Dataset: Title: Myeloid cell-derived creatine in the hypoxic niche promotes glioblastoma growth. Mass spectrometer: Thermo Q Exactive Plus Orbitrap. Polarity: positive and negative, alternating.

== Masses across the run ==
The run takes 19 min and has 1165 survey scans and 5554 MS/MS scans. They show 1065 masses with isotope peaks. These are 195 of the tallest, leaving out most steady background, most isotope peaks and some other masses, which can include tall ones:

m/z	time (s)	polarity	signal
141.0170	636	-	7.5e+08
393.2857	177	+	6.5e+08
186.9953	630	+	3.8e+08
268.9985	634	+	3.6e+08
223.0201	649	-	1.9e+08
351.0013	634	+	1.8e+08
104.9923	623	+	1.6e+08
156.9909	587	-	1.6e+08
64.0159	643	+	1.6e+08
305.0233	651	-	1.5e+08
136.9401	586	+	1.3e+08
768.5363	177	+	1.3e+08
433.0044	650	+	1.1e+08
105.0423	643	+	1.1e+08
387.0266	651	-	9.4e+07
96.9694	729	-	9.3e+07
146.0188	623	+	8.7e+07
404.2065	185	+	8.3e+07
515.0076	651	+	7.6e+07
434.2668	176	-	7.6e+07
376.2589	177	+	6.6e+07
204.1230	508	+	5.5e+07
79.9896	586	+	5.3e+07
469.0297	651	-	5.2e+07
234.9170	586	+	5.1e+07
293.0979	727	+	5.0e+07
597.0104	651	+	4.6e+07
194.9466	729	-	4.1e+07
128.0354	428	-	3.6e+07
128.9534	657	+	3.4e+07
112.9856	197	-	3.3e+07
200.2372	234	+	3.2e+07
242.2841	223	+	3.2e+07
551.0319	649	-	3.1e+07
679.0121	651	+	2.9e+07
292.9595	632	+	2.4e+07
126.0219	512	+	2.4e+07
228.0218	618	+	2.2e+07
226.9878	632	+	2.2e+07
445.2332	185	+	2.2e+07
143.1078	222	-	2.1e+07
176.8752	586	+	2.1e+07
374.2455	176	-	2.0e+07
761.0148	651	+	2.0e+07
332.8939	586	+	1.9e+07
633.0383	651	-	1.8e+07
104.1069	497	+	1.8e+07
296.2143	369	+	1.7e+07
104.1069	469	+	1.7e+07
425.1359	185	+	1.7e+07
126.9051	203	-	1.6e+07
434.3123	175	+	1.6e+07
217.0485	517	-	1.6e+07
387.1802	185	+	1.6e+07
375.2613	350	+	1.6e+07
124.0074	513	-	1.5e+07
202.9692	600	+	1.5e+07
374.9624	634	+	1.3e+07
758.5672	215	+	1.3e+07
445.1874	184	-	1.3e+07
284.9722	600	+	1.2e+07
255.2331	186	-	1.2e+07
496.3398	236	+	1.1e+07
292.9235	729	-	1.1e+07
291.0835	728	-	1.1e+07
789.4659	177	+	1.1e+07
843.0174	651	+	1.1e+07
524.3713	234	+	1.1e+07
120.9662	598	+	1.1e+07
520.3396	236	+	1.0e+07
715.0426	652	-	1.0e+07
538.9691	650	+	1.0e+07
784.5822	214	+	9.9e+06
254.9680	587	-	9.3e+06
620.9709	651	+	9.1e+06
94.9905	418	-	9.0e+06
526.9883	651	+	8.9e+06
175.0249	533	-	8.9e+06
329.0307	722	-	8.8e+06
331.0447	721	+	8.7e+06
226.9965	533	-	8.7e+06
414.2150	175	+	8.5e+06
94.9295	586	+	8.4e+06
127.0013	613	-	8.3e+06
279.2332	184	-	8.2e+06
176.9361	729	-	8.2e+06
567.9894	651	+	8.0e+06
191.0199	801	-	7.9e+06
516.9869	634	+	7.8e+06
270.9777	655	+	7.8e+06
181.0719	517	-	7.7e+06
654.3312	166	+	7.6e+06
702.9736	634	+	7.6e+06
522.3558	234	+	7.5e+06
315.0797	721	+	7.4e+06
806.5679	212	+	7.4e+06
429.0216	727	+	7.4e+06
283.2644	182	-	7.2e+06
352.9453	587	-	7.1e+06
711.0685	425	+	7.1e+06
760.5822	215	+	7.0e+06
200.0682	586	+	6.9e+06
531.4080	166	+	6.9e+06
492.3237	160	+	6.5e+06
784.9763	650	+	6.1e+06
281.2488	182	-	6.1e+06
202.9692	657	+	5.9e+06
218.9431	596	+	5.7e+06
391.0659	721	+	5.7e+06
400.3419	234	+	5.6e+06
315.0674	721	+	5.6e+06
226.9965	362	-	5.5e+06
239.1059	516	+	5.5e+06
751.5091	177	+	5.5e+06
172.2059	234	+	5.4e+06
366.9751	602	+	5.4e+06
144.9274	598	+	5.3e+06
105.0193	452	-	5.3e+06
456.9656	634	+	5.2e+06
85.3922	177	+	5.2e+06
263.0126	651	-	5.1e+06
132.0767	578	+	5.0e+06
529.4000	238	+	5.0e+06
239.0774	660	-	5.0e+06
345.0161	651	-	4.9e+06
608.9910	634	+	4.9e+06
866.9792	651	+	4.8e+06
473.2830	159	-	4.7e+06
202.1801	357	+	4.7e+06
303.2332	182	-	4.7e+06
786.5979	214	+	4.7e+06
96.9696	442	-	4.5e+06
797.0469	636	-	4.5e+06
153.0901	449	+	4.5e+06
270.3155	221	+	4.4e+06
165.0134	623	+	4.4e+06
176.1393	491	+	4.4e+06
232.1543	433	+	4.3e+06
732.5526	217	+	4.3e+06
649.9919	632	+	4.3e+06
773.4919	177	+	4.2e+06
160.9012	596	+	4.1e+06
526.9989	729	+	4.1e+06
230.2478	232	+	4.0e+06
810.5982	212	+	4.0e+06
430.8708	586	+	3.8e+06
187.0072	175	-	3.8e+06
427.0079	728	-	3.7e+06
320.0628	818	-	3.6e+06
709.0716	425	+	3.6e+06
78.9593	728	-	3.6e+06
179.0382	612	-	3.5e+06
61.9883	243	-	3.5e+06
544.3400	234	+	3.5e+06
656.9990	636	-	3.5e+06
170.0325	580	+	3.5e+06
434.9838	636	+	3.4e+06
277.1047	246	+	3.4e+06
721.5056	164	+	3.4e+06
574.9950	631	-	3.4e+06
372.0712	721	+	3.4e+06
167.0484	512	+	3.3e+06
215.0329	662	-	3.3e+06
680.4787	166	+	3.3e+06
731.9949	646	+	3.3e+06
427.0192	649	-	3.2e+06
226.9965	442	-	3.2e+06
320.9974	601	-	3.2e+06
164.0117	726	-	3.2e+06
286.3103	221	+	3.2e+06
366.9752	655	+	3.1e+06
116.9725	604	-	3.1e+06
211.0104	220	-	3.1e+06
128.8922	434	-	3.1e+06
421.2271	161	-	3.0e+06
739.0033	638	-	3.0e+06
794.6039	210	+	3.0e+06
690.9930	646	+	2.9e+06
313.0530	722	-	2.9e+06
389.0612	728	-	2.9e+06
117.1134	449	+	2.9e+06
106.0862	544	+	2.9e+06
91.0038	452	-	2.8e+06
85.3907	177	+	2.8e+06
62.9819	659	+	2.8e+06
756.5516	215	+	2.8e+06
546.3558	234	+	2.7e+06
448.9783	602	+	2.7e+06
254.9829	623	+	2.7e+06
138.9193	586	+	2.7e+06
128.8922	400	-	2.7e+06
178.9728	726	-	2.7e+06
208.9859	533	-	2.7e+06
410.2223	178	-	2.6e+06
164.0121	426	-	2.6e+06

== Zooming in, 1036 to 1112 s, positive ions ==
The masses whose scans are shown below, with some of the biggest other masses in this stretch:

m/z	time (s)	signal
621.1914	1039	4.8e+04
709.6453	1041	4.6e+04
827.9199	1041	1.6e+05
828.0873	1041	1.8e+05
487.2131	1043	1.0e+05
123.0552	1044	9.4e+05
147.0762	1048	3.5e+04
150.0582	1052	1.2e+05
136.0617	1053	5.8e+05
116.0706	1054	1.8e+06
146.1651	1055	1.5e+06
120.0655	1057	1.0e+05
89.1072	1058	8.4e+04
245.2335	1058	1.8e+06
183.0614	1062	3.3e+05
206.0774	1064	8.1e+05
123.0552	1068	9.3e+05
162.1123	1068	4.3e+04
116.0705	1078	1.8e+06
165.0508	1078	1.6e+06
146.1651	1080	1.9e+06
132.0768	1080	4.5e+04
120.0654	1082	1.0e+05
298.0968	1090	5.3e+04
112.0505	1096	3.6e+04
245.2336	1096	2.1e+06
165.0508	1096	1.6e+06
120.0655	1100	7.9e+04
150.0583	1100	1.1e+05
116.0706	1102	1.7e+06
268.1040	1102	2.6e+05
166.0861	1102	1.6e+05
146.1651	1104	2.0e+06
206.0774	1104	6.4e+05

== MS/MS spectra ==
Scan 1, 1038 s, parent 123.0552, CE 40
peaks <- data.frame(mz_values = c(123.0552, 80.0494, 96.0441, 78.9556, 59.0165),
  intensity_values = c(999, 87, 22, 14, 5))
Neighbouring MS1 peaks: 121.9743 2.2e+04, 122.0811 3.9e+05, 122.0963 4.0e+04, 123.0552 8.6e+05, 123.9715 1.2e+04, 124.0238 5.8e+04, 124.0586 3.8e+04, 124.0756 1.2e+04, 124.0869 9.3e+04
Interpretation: C6H7N2O+; most likely C6H6N2O as [M+H]+. No structure assigned.
Ranked candidates for C6H6N2O [M+H]+: Nicotinamide, NC(=O)c1cccnc1 0.48; Isonicotinamide, NC(=O)c1ccncc1 0.34; none of these 0.18
Fragment ions: 80.0494 C5H6N+ (loss of HNCO); 96.0441 C5H6NO+ (loss of HCN); 123.0552 precursor

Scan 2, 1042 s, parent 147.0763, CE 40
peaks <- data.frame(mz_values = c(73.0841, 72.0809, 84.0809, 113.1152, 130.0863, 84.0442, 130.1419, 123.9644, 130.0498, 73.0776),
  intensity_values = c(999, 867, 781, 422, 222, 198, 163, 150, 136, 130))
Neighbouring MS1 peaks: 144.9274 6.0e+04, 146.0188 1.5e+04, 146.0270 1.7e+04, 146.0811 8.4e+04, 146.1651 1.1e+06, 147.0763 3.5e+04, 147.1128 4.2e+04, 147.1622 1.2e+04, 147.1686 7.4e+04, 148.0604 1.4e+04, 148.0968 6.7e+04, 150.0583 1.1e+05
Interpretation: The ion is C5H11N2O3+. The spectrum may be mixed.

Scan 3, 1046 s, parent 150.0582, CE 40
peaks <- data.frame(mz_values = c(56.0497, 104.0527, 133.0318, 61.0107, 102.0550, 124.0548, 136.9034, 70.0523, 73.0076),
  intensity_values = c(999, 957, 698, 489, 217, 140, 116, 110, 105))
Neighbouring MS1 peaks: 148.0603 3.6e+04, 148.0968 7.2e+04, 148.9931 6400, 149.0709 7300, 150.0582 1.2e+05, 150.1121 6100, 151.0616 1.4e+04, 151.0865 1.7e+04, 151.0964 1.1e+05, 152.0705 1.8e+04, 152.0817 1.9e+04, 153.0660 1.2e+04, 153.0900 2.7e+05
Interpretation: Methionine, C5H11NO2S, [M+H]+, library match (level 2). SMILES CSCCC(N)C(=O)O. Class: Carboxylic acids and derivatives.
Fragment ions: 56.0497 C3H6N+ (loss of C2H6O2S); 61.0107 C2H5S+ (loss of C3H7NO2); 102.0550 C4H8NO2+ (loss of CH4S); 104.0527 C4H10NS+ (loss of CH2O2); 133.0318 C5H9O2S+ (loss of NH3)

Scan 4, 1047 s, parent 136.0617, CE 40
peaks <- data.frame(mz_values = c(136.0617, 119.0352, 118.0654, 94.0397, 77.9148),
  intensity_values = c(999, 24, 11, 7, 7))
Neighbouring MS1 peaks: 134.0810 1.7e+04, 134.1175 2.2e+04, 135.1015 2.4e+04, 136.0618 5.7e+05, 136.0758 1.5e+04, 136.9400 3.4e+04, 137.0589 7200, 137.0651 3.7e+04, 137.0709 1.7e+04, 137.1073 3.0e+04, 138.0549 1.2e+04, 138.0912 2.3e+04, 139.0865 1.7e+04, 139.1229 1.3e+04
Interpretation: The ion is C5H6N5+. Class: Imidazopyrimidines. May be an in-source fragment.
Fragment ions: 94.0397 C4H4N3+ (loss of CH2N2); 119.0352 C5H3N4+ (loss of NH3); 136.0617 precursor

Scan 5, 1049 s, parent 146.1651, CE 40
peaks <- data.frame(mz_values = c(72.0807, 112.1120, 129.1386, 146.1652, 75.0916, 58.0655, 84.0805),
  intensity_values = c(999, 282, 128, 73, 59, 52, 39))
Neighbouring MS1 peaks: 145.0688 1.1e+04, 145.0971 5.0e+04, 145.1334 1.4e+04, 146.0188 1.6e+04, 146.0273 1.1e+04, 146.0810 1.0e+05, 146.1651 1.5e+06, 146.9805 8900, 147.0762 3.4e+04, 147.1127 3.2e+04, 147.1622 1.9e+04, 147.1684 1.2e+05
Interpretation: Level 2: spermidine | C7H19N3 | [M+H]+ | NCCCCNCCCN.
Fragment ions: 58.0655 C3H8N+ (loss of C4H12N2); 72.0807 C4H10N+ (*CCCCN); 75.0916 C3H11N2+ (loss of C4H9N); 129.1386 C7H17N2+ (loss of NH3); 146.1652 precursor

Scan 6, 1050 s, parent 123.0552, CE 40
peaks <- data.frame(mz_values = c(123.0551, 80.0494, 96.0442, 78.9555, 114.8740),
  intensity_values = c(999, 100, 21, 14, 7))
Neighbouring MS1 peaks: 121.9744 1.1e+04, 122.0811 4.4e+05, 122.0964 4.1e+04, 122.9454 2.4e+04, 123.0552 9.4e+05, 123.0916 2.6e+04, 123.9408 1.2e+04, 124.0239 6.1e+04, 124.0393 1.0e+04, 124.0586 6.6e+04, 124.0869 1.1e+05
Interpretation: C6H7N2O+; most likely C6H6N2O as [M+H]+. No structure assigned.
Ranked candidates for C6H6N2O [M+H]+: Nicotinamide, NC(=O)c1cccnc1 0.48; Isonicotinamide, NC(=O)c1ccncc1 0.26; none of these 0.26
Fragment ions: 80.0494 C5H6N+ (loss of HNCO); 96.0442 C5H6NO+ (loss of HCN); 123.0551 precursor

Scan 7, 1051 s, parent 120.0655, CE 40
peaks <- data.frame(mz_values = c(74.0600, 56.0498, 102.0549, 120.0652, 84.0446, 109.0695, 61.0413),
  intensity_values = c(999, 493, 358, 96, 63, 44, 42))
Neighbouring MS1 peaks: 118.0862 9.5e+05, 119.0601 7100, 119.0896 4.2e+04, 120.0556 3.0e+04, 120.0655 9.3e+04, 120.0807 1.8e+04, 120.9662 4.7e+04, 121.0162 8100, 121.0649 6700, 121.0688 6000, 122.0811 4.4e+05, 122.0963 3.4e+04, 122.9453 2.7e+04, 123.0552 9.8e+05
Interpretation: C4H10NO3+; most likely C4H9NO3 as [M+H]+. No structure assigned. Class: Carboxylic acids and derivatives.
Ranked candidates for C4H9NO3 [M+H]+: threonine, CC(O)C(N)C(=O)O 0.16; none of these 0.84
Fragment ions: 56.0498 C3H6N+ (loss of CH2O2 + H2O); 74.0600 C3H8NO+ (loss of CH2O2); 84.0446 C4H6NO+ (loss of 2 H2O); 102.0549 C4H8NO2+ (loss of H2O); 120.0652 precursor

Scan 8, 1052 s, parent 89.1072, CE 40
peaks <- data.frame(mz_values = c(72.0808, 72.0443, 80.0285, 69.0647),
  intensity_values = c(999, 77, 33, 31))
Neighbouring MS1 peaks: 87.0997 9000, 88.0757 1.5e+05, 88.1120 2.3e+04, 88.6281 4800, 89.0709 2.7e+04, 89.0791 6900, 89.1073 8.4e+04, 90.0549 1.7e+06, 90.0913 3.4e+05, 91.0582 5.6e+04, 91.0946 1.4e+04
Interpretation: C4H13N2+; most likely C4H12N2 as [M+H]+. No structure assigned. Class: Organonitrogen compounds.
Ranked candidates for C4H12N2 [M+H]+: Putrescine, NCCCCN 0.34; none of these 0.66
Fragment ions: 72.0808 C4H10N+ (loss of NH3)

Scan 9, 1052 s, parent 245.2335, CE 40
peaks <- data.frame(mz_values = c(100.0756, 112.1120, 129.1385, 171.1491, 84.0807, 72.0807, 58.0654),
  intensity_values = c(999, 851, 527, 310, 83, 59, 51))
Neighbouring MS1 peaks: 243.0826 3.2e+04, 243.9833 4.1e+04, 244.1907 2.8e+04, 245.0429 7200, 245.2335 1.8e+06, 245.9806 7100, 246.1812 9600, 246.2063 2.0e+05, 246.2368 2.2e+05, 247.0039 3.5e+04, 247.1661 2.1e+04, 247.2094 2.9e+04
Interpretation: [M+H]+, C12H28N4O, C(CCNCCCNC(C)=O)CNCCCN, N1-acetylspermine [level 2]. Compound class: Organic acids and derivatives / Carboxylic acids and derivatives.
Fragment ions: 58.0654 C3H8N+; 72.0807 C4H10N+; 84.0807 C5H10N+; 100.0756 C5H10NO+ (*CCCNC(C)=O); 112.1120 C7H14N+; 129.1385 C7H17N2+ (*CCCCNCCCN); 171.1491 C9H19N2O+ (*CCCCNCCCNC(C)=O)

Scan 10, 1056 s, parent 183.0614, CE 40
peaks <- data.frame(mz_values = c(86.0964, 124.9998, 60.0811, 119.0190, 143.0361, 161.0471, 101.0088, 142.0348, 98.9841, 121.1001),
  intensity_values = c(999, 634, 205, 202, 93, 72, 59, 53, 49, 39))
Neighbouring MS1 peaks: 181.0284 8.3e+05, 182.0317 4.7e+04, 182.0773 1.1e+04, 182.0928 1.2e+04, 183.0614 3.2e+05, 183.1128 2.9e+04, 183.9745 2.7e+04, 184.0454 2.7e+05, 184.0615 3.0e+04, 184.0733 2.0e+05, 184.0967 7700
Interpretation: No confident match or formula.

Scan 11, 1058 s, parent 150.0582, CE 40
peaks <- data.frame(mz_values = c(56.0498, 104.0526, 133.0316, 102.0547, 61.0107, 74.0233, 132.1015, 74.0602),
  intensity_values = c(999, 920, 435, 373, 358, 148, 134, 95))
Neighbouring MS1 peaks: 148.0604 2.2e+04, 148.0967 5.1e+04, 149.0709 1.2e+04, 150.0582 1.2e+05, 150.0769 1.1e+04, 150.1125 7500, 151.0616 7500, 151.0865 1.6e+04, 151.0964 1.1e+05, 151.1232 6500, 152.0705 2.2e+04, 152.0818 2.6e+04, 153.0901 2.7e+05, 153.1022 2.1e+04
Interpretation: [M+H]+, C5H11NO2S, C(CC(N)C(=O)O)SC, Methionine [level 2]. Class: Carboxylic acids and derivatives.
Fragment ions: 56.0498 C3H6N+ (loss of C2H6O2S); 61.0107 C2H5S+ (loss of C3H7NO2); 74.0233 C2H4NO2+ (loss of C3H8S); 74.0602 C3H8NO+ (loss of C2H4OS); 102.0547 C4H8NO2+ (loss of CH4S); 104.0526 C4H10NS+ (loss of CH2O2); 133.0316 C5H9O2S+ (loss of NH3)

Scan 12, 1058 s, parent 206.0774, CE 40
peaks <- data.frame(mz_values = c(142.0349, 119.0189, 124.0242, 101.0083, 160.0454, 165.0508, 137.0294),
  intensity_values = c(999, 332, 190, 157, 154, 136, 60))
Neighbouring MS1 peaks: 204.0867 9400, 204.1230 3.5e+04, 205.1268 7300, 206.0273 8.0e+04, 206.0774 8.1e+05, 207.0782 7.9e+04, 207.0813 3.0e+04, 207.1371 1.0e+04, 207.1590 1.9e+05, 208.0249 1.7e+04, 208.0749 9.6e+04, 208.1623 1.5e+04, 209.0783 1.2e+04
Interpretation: Reads as magnesium adduct ion (MgC8H12N3O2+).

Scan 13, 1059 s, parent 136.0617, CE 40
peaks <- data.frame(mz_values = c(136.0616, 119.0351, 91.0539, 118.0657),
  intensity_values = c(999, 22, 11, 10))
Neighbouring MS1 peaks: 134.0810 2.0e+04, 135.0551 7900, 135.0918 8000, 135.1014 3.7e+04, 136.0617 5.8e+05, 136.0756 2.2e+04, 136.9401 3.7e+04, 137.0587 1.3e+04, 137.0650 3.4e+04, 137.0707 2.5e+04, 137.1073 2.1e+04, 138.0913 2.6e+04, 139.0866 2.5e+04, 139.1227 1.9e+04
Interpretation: The ion is C5H6N5+.
Fragment ions: 119.0351 C5H3N4+ (loss of NH3); 136.0616 precursor

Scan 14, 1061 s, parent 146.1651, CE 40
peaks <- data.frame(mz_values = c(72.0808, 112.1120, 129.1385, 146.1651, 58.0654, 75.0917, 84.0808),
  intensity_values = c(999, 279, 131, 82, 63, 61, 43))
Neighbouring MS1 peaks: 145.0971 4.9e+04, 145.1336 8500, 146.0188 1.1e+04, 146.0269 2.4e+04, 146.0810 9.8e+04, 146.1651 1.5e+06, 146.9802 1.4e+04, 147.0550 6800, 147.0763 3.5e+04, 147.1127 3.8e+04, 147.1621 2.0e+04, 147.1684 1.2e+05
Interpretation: [M+H]+ of spermidine (C7H19N3); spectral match. NCCCCNCCCN Stereochemistry is not determined. Compound class: Organic nitrogen compounds > Organonitrogen compounds.
Fragment ions: 58.0654 C3H8N+ (loss of C4H12N2); 72.0808 C4H10N+ (*CCCCN); 75.0917 C3H11N2+ (loss of C4H9N); 129.1385 C7H17N2+ (loss of NH3); 146.1651 precursor

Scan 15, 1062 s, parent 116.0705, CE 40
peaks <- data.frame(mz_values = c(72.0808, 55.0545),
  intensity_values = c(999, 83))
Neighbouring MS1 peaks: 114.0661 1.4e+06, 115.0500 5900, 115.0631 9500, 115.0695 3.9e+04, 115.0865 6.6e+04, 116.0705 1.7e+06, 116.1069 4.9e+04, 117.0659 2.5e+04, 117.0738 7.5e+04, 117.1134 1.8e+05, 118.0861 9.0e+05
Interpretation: The ion is C5H10NO2+.
Fragment ions: 55.0545 C4H7+ (loss of CH3NO2); 72.0808 C4H10N+ (loss of CO2)

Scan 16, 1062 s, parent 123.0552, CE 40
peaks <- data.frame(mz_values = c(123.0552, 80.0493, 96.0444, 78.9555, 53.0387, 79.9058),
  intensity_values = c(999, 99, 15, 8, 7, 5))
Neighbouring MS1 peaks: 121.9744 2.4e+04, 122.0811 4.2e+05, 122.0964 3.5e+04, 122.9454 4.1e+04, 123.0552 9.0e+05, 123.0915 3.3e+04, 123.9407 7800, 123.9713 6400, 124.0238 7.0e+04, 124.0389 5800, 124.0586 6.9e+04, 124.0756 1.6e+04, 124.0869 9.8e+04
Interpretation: C6H7N2O+; most likely C6H6N2O as [M+H]+. No structure assigned.
Ranked candidates for C6H6N2O [M+H]+: Nicotinamide, NC(=O)c1cccnc1 0.48; Isonicotinamide, NC(=O)c1ccncc1 0.12; none of these 0.40
Fragment ions: 53.0387 C4H5+ (loss of C2H2N2O); 80.0493 C5H6N+ (loss of HNCO); 96.0444 C5H6NO+ (loss of HCN); 123.0552 precursor

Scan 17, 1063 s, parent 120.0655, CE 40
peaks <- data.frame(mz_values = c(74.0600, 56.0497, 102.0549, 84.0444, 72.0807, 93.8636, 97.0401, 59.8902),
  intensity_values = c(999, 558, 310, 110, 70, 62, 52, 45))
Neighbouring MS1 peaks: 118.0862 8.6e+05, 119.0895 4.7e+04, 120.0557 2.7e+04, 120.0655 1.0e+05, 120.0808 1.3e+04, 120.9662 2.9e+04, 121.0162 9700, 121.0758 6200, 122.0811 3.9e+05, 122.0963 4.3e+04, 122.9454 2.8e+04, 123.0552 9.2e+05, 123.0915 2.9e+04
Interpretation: C4H10NO3+; most likely C4H9NO3 as [M+H]+. No structure assigned. Class: Carboxylic acids and derivatives.
Ranked candidates for C4H9NO3 [M+H]+: threonine, CC(O)C(N)C(=O)O 0.16; none of these 0.84
Fragment ions: 56.0497 C3H6N+ (loss of CH2O2 + H2O); 74.0600 C3H8NO+ (loss of CH2O2); 84.0444 C4H6NO+ (loss of 2 H2O); 102.0549 C4H8NO2+ (loss of H2O)

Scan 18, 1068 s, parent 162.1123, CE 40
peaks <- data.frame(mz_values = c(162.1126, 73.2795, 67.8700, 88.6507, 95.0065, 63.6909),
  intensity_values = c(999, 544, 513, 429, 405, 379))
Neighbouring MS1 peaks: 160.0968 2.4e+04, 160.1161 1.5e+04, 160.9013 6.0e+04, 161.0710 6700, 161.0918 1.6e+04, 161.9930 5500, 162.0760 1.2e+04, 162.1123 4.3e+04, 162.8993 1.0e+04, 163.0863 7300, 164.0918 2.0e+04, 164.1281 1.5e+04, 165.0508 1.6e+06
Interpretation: The ion is C7H16NO3+. This scan alone may not settle the call. Much of the strong signal is not assigned to this ion.

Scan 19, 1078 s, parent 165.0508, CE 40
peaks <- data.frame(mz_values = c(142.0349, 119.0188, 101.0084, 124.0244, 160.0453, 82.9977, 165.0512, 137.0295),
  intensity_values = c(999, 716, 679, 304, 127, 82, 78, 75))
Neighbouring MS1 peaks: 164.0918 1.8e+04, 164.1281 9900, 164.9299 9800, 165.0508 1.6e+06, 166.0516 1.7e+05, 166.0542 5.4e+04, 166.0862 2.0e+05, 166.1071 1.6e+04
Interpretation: Reads as magnesium adduct ion (MgC6H9N2O2+).

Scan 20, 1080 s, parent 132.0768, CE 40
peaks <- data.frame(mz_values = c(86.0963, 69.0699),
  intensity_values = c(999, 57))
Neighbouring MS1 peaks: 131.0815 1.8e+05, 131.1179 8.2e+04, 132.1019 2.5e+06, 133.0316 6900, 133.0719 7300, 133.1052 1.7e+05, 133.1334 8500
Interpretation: The ion is C4H10N3O2+. This scan alone may not settle the call. Much of the strong signal is not assigned to this ion. The spectrum may be mixed.

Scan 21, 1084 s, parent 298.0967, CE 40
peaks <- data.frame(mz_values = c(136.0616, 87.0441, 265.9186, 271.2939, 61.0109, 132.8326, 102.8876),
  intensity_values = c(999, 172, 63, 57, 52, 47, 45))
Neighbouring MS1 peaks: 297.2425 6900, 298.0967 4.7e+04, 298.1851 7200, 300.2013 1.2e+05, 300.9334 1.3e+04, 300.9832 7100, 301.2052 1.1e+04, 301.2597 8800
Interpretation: Likely 5'-methylthioadenosine, CSCC1OC(n2cnc3c(N)ncnc32)C(O)C1O or a close isomer (C11H15N5O3S, [M+H]+).
Ranked candidates for C11H15N5O3S [M+H]+: 5'-methylthioadenosine, CSCC1OC(n2cnc3c(N)ncnc32)C(O)C1O 0.22; none of these 0.78
Fragment ions: 61.0109 C2H5S+; 87.0441 C4H7O2+; 136.0616 C5H6N5+

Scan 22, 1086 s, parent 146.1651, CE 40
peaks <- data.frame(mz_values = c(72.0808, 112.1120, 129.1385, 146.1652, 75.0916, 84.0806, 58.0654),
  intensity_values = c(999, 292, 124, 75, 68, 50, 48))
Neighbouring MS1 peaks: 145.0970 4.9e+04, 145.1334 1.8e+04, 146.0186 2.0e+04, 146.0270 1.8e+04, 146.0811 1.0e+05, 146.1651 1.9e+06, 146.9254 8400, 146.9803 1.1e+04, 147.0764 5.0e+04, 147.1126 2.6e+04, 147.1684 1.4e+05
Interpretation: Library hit: spermidine; C7H19N3; [M+H]+; NCCCCNCCCN.
Fragment ions: 58.0654 C3H8N+ (loss of C4H12N2); 72.0808 C4H10N+ (*CCCCN); 75.0916 C3H11N2+ (loss of C4H9N); 129.1385 C7H17N2+ (loss of NH3); 146.1652 precursor

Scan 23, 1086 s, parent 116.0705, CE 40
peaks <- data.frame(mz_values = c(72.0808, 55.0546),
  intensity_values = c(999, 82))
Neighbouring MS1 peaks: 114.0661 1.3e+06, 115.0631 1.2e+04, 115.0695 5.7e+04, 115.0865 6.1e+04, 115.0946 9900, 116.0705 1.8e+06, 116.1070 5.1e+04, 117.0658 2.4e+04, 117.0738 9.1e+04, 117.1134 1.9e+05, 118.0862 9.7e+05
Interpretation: The ion is C5H10NO2+.
Fragment ions: 55.0546 C4H7+ (loss of CH3NO2); 72.0808 C4H10N+ (loss of CO2)

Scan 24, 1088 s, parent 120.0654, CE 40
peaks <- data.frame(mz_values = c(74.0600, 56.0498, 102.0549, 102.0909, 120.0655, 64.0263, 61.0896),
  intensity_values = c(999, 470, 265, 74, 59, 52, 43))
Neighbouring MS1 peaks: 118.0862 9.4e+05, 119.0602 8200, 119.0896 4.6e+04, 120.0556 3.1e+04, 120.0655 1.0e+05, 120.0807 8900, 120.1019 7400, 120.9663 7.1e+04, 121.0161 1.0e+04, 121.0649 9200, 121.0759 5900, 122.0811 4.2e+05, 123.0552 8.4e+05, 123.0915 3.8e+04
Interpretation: C4H10NO3+; most likely C4H9NO3 as [M+H]+. No structure assigned. Class: Carboxylic acids and derivatives.
Ranked candidates for C4H9NO3 [M+H]+: threonine, CC(O)C(N)C(=O)O 0.16; none of these 0.84
Fragment ions: 56.0498 C3H6N+ (loss of CH2O2 + H2O); 74.0600 C3H8NO+ (loss of CH2O2); 102.0549 C4H8NO2+ (loss of H2O); 120.0655 precursor

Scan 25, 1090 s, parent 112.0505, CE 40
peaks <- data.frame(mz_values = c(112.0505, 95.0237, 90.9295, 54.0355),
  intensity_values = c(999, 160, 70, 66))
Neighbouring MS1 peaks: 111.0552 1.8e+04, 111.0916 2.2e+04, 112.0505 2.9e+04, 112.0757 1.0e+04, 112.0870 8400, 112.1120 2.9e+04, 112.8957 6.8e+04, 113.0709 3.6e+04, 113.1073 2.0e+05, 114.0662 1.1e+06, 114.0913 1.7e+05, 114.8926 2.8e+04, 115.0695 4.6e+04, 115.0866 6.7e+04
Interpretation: C4H6N3O+; most likely C4H5N3O as [M+H]+. No structure assigned.
Ranked candidates for C4H5N3O [M+H]+: Cytosine, N=c1ccnc(O)[nH]1 0.11; none of these 0.89
Fragment ions: 95.0237 C4H3N2O+ (loss of NH3); 112.0505 precursor

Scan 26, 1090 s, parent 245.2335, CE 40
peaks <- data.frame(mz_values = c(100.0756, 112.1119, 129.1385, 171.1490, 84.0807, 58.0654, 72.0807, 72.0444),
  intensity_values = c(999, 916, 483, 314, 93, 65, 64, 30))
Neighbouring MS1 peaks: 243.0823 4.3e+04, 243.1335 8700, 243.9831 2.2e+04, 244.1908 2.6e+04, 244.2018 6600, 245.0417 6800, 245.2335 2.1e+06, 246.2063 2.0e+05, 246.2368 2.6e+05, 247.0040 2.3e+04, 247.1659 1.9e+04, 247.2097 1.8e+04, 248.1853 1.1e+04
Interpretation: Level 2: N1-acetylspermine | C12H28N4O | [M+H]+ | CC(=O)NCCCNCCCCNCCCN No standard was run, so an isomer is possible.
Fragment ions: 58.0654 C3H8N+; 72.0444 C3H6NO+; 72.0807 C4H10N+; 84.0807 C5H10N+; 100.0756 C5H10NO+ (*CCCNC(C)=O); 112.1119 C7H14N+; 129.1385 C7H17N2+ (*CCCCNCCCN); 171.1490 C9H19N2O+ (*CCCCNCCCNC(C)=O)

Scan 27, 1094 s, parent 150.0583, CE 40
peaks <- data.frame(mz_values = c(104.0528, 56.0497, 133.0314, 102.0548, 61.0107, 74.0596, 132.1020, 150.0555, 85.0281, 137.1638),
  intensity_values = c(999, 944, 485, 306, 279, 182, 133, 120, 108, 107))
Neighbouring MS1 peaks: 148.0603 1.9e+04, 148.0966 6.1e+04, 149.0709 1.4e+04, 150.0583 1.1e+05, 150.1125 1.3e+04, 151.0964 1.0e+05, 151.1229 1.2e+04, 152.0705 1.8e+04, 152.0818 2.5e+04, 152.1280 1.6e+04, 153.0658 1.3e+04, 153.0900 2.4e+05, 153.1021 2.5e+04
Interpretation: Putatively Methionine (C5H11NO2S, [M+H]+): CSCCC(N)C(=O)O Stereochemistry is not determined. Belongs to Carboxylic acids and derivatives.
Fragment ions: 56.0497 C3H6N+ (loss of C2H6O2S); 61.0107 C2H5S+ (loss of C3H7NO2); 74.0596 C3H8NO+ (loss of C2H4OS); 85.0281 C4H5O2+; 102.0548 C4H8NO2+ (loss of CH4S); 104.0528 C4H10NS+ (loss of CH2O2); 133.0314 C5H9O2S+ (loss of NH3)

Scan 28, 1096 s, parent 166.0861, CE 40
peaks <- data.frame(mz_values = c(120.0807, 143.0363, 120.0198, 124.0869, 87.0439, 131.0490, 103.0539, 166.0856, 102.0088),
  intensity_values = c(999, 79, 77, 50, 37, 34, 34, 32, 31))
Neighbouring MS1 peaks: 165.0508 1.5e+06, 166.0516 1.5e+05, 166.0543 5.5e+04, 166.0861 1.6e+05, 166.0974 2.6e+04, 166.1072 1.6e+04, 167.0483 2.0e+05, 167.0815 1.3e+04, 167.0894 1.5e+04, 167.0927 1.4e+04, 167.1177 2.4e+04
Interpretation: Best structure, with high confidence: Phenylalanine, NC(Cc1ccccc1)C(=O)O (C9H11NO2, [M+H]+). Class: Carboxylic acids and derivatives.
Ranked candidates for C9H11NO2 [M+H]+: Phenylalanine, NC(Cc1ccccc1)C(=O)O 0.91; none of these 0.09
Fragment ions: 120.0807 C8H10N+ phenylalanine immonium; 166.0856 precursor

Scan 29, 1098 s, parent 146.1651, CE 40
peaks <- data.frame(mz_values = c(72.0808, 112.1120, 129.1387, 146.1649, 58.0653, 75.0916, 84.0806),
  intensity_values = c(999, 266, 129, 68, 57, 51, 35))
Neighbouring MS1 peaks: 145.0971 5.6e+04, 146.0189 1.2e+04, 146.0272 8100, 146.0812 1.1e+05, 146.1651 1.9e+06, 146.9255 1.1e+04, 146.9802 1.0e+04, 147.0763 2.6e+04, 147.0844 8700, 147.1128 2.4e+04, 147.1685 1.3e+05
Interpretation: Putatively spermidine (C7H19N3, [M+H]+): NCCCCNCCCN Stereochemistry is not determined. (Organic nitrogen compounds > Organonitrogen compounds).
Fragment ions: 58.0653 C3H8N+ (loss of C4H12N2); 72.0808 C4H10N+ (*CCCCN); 75.0916 C3H11N2+ (loss of C4H9N); 129.1387 C7H17N2+ (loss of NH3); 146.1649 precursor

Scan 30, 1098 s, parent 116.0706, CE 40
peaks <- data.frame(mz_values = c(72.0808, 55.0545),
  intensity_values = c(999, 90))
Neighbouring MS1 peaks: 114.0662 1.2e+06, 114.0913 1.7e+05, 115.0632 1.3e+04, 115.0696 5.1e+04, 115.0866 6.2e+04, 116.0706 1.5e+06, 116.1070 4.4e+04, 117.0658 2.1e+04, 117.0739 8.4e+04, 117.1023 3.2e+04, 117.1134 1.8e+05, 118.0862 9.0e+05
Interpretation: The ion is C5H10NO2+.
Fragment ions: 55.0545 C4H7+ (loss of CH3NO2); 72.0808 C4H10N+ (loss of CO2)

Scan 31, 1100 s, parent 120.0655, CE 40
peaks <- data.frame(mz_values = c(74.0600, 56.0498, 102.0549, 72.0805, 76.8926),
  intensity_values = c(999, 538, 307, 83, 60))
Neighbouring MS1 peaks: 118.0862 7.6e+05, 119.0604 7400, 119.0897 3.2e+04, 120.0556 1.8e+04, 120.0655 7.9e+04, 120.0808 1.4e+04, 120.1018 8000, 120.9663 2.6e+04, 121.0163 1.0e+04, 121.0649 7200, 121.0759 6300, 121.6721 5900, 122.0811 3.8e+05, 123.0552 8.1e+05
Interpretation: C4H10NO3+; most likely C4H9NO3 as [M+H]+. No structure assigned. Class: Carboxylic acids and derivatives.
Ranked candidates for C4H9NO3 [M+H]+: threonine, CC(O)C(N)C(=O)O 0.16; none of these 0.84
Fragment ions: 56.0498 C3H6N+ (loss of CH2O2 + H2O); 74.0600 C3H8NO+ (loss of CH2O2); 102.0549 C4H8NO2+ (loss of H2O)

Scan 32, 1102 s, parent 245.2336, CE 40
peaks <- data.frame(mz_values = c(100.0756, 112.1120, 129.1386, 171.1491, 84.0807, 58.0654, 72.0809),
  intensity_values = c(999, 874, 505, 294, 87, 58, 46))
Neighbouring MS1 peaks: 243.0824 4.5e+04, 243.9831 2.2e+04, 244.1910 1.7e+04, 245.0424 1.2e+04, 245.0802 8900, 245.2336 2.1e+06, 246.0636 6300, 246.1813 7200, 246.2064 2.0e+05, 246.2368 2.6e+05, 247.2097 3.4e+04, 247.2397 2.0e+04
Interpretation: N1-acetylspermine, C12H28N4O, [M+H]+, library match (level 2). SMILES CC(=O)NCCCNCCCCNCCCN A positional isomer or stereoisomer could give the same spectrum.
Fragment ions: 58.0654 C3H8N+; 84.0807 C5H10N+; 100.0756 C5H10NO+ (*CCCNC(C)=O); 112.1120 C7H14N+; 129.1386 C7H17N2+ (*CCCCNCCCN); 171.1491 C9H19N2O+ (*CCCCNCCCNC(C)=O)

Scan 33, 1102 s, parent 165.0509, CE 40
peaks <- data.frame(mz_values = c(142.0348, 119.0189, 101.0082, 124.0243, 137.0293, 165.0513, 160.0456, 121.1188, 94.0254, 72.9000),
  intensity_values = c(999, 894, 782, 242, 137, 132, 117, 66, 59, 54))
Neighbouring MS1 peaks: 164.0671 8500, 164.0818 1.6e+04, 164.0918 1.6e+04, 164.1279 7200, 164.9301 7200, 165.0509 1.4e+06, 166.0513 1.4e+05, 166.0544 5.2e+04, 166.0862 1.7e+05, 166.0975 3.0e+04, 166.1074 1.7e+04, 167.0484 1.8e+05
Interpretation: Reads as magnesium adduct ion (MgC6H9N2O2+).

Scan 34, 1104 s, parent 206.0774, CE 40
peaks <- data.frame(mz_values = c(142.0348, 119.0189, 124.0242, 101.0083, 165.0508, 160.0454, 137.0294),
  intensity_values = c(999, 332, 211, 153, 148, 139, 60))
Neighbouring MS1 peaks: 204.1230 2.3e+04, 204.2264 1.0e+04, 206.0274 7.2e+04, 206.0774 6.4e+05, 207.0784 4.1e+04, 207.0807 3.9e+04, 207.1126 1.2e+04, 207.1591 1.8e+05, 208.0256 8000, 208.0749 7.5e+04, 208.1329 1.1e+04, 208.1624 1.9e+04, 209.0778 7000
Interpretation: Reads as magnesium adduct ion (MgC8H12N3O2+).

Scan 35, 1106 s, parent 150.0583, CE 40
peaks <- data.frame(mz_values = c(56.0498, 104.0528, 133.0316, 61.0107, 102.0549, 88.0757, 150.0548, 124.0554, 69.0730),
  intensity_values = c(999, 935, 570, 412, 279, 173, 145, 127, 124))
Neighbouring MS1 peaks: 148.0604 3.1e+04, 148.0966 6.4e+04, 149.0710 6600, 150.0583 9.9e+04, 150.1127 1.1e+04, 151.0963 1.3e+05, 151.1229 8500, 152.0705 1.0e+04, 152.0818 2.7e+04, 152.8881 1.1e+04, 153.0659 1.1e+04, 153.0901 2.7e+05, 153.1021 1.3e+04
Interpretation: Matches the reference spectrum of Methionine. Formula C5H11NO2S, ion [M+H]+, structure CSCCC(N)C(=O)O. (Organic acids and derivatives > Carboxylic acids and derivatives).
Fragment ions: 56.0498 C3H6N+ (loss of C2H6O2S); 61.0107 C2H5S+ (loss of C3H7NO2); 102.0549 C4H8NO2+ (loss of CH4S); 104.0528 C4H10NS+ (loss of CH2O2); 133.0316 C5H9O2S+ (loss of NH3)

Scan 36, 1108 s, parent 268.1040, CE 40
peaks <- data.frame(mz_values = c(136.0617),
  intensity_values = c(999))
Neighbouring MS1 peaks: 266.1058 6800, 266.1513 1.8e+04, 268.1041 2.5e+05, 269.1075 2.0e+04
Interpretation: The ion is C10H14N5O4+.
Ranked candidates for C10H13N5O4 [M+H]+: 2-(hydroxymethyl)-5-(2-imino-1H-purin-9-yl)oxolane-3,4-diol, N=c1nc2c(c[nH]1)ncn2C1OC(CO)C(O)C1O 0.13; Adenosine, Nc1ncnc2c1ncn2C1OC(CO)C(O)C1O 0.08; Nc1nncc2c1ncn2C1OC(CO)C(O)C1O 0.05; none of these 0.74
Fragment ions: 136.0617 C5H6N5+

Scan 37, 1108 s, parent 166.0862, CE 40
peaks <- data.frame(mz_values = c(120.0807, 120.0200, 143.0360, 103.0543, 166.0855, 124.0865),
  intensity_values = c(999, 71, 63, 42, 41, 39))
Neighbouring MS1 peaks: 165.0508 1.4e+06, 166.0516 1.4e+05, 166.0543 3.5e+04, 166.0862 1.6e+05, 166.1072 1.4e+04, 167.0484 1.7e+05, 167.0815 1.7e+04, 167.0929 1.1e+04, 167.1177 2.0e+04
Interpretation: Best structure, with high confidence: Phenylalanine, NC(Cc1ccccc1)C(=O)O (C9H11NO2, [M+H]+). Class: Carboxylic acids and derivatives.
Ranked candidates for C9H11NO2 [M+H]+: Phenylalanine, NC(Cc1ccccc1)C(=O)O 0.92; none of these 0.08
Fragment ions: 103.0543 C8H7+ (loss of CH5NO2); 120.0807 C8H10N+ phenylalanine immonium; 166.0855 precursor

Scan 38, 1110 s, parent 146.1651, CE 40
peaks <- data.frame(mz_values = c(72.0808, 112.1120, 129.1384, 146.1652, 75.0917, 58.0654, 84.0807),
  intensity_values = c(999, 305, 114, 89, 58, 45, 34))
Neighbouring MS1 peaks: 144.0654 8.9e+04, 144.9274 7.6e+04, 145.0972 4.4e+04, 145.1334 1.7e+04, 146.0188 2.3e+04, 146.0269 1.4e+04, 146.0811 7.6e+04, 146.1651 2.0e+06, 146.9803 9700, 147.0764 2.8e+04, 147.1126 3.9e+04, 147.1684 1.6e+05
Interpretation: spermidine, C7H19N3, [M+H]+, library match (level 2). SMILES C(CN)CCNCCCN.
Fragment ions: 58.0654 C3H8N+ (loss of C4H12N2); 72.0808 C4H10N+ (*CCCCN); 75.0917 C3H11N2+ (loss of C4H9N); 129.1384 C7H17N2+ (loss of NH3); 146.1652 precursor

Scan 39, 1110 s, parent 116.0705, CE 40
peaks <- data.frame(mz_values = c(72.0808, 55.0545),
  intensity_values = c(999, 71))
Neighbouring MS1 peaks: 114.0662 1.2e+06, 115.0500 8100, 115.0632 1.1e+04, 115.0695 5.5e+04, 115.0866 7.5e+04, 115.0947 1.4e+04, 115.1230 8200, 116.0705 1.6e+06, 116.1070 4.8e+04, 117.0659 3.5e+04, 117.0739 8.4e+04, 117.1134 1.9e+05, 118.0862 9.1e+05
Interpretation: The ion is C5H10NO2+.
Fragment ions: 55.0545 C4H7+ (loss of CH3NO2); 72.0808 C4H10N+ (loss of CO2)

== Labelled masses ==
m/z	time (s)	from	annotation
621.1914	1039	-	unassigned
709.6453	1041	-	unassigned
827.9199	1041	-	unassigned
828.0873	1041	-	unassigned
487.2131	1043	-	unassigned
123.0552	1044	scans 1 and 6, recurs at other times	probably C6H6N2O [M+H]+ (perhaps background, or a peak's tail)
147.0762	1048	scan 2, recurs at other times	probably C5H11N2O3+ (the spectrum may be mixed) (perhaps background, or a peak's tail)
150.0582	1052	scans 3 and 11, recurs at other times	putatively Methionine, C5H11NO2S [M+H]+ (perhaps background, or a peak's tail)
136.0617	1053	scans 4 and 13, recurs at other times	C5H6N5+ (perhaps background, or a peak's tail)
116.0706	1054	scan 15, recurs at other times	C5H10NO2+ (perhaps background, or a peak's tail)
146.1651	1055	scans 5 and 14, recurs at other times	putatively spermidine, C7H19N3 [M+H]+ (perhaps background, or a peak's tail)
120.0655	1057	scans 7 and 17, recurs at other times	probably C4H9NO3 [M+H]+ (perhaps background, or a peak's tail)
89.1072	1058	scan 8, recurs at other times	probably C4H12N2 [M+H]+ (perhaps background, or a peak's tail)
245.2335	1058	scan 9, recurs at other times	putatively N1-acetylspermine, C12H28N4O [M+H]+ (perhaps background, or a peak's tail)
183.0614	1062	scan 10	unassigned
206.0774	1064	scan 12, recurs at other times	probably a magnesium adduct ion (perhaps background, or a peak's tail)
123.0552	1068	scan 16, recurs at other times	probably C6H6N2O [M+H]+ (perhaps background, or a peak's tail)
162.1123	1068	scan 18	probably C7H16NO3+ (the spectrum may be mixed)
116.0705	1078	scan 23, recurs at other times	C5H10NO2+ (perhaps background, or a peak's tail)
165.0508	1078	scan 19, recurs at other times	probably a magnesium adduct ion (perhaps background, or a peak's tail)
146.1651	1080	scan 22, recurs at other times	putatively spermidine, C7H19N3 [M+H]+ (perhaps background, or a peak's tail)
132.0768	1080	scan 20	probably C4H10N3O2+ (the spectrum may be mixed)
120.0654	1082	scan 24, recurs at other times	probably C4H9NO3 [M+H]+ (perhaps background, or a peak's tail)
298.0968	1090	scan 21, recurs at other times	likely 5'-methylthioadenosine or an isomer, C11H15N5O3S [M+H]+ (perhaps background, or a peak's tail)
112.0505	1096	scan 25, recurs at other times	probably C4H5N3O [M+H]+ (perhaps background, or a peak's tail)
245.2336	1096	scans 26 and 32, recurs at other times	putatively N1-acetylspermine, C12H28N4O [M+H]+ (perhaps background, or a peak's tail)
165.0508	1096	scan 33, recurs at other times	probably a magnesium adduct ion (perhaps background, or a peak's tail)
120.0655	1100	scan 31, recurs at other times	probably C4H9NO3 [M+H]+ (perhaps background, or a peak's tail)
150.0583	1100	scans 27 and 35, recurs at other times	putatively Methionine, C5H11NO2S [M+H]+ (perhaps background, or a peak's tail)
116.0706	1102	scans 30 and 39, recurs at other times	C5H10NO2+ (perhaps background, or a peak's tail)
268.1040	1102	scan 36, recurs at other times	C10H14N5O4+ (perhaps background, or a peak's tail)
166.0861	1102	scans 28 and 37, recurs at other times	Phenylalanine, C9H11NO2 [M+H]+ (perhaps background, or a peak's tail)
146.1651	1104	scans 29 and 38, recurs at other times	putatively spermidine, C7H19N3 [M+H]+ (perhaps background, or a peak's tail)
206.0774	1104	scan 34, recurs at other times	probably a magnesium adduct ion (perhaps background, or a peak's tail)